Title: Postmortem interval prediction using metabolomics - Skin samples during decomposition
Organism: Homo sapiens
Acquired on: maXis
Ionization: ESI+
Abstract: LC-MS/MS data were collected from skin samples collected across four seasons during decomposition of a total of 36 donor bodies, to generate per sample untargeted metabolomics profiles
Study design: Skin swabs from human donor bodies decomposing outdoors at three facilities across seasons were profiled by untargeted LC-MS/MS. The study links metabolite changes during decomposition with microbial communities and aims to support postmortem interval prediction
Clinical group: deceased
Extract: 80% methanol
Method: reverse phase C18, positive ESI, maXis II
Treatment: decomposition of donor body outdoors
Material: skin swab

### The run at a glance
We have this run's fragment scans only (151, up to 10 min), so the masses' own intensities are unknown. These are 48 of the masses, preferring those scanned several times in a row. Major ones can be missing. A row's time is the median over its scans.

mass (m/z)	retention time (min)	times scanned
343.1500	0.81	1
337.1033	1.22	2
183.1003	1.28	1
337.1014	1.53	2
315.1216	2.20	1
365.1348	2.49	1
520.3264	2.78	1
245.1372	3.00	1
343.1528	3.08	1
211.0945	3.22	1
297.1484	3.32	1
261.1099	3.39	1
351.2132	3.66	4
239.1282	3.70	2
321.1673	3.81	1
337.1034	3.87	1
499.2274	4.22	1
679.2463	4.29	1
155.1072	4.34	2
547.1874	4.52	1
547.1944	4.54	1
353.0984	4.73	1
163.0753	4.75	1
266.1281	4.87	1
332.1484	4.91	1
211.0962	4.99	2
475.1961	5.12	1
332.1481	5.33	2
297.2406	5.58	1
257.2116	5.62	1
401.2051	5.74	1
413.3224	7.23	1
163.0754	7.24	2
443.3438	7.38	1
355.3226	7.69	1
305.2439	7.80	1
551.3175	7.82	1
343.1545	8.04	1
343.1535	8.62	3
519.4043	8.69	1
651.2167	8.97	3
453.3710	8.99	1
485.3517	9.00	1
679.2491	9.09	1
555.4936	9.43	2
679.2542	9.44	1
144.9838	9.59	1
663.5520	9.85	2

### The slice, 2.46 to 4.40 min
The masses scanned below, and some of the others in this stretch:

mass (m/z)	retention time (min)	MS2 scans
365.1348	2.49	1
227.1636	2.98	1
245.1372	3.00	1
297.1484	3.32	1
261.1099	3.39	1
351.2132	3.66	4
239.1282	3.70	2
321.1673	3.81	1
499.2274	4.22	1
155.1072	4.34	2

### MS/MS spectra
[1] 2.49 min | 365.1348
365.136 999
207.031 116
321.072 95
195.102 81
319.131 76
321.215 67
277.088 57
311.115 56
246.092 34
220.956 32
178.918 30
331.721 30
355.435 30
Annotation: The ion is C20H22NaO5+. Another ion of the same compound would help confirm this. (p = 0.90).
Fragment ions: 195.102 C11H15O3+ | 207.031 C10H7O5+ | 277.088 C18H13O3+ | 319.131 C19H20NaO3+ (loss of CH2O2) | 321.072 C17H14NaO5+ (loss of C3H8) | 365.136 C20H22NaO5+ (precursor)

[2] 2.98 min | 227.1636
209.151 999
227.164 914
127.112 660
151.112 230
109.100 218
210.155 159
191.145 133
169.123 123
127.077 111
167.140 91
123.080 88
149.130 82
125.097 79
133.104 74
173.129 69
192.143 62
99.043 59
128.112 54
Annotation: The ion is C13H23O3+. (p = 1.00).
Fragment ions: 99.043 C5H7O2+ | 109.100 C8H13+ | 123.080 C8H11O+ | 125.097 C8H13O+ | 127.077 C7H11O2+ | 127.112 C8H15O+ | 151.112 C10H15O+ (loss of C3H8O2) | 169.123 C10H17O2+ (loss of C3H6O) | 191.145 C13H19O+ (loss of 2 H2O) | 209.151 C13H21O2+ (loss of H2O) | 227.164 C13H23O3+ (precursor)

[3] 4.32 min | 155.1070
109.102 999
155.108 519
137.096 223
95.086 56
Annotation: Likely formula C9H14O2 ([M+H]+, ion C9H15O2+). (p = 0.97).
Fragment ions: 95.086 C7H11+ (loss of C2H4O2) | 109.102 C8H13+ (loss of CH2O2) | 137.096 C9H13O+ (loss of H2O) | 155.108 C9H15O2+ (precursor)
Possible structures for C9H14O2 [M+H]+ (probability): 0.43 2-nonen-4-olide, CCCCCC1C=CC(=O)O1 | 0.05 2-butan-2-yl-2,3-dihydropyran-6-one, CCC(C)C1CC=CC(=O)O1 | 0.03 2-butyl-3-methyl-2H-furan-5-one, CCCCC1OC(=O)C=C1C | 0.49 something else

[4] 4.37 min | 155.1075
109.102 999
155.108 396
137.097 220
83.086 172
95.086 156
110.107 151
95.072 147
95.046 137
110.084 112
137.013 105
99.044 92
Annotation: Likely formula C9H14O2 ([M+H]+, ion C9H15O2+). (p = 0.95).
Fragment ions: 83.086 C6H11+ (loss of C3H4O2) | 95.086 C7H11+ (loss of C2H4O2) | 99.044 C5H7O2+ (loss of C4H8) | 109.102 C8H13+ (loss of CH2O2) | 137.097 C9H13O+ (loss of H2O) | 155.108 C9H15O2+ (precursor)
Possible structures for C9H14O2 [M+H]+ (probability): 0.43 2-nonen-4-olide, CCCCCC1C=CC(=O)O1 | 0.05 2-butan-2-yl-2,3-dihydropyran-6-one, CCC(C)C1CC=CC(=O)O1 | 0.03 2-butyl-3-methyl-2H-furan-5-one, CCCCC1OC(=O)C=C1C | 0.49 something else

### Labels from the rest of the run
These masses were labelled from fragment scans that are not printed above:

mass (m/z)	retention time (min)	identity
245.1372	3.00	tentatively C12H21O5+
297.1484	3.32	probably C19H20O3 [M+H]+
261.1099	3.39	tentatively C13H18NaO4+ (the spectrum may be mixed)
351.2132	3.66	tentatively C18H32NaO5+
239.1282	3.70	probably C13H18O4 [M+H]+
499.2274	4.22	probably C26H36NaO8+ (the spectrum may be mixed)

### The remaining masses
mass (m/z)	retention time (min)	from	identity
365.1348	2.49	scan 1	probably C20H22NaO5+
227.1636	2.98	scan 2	C13H23O3+
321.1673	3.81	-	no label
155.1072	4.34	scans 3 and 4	probably C9H14O2 [M+H]+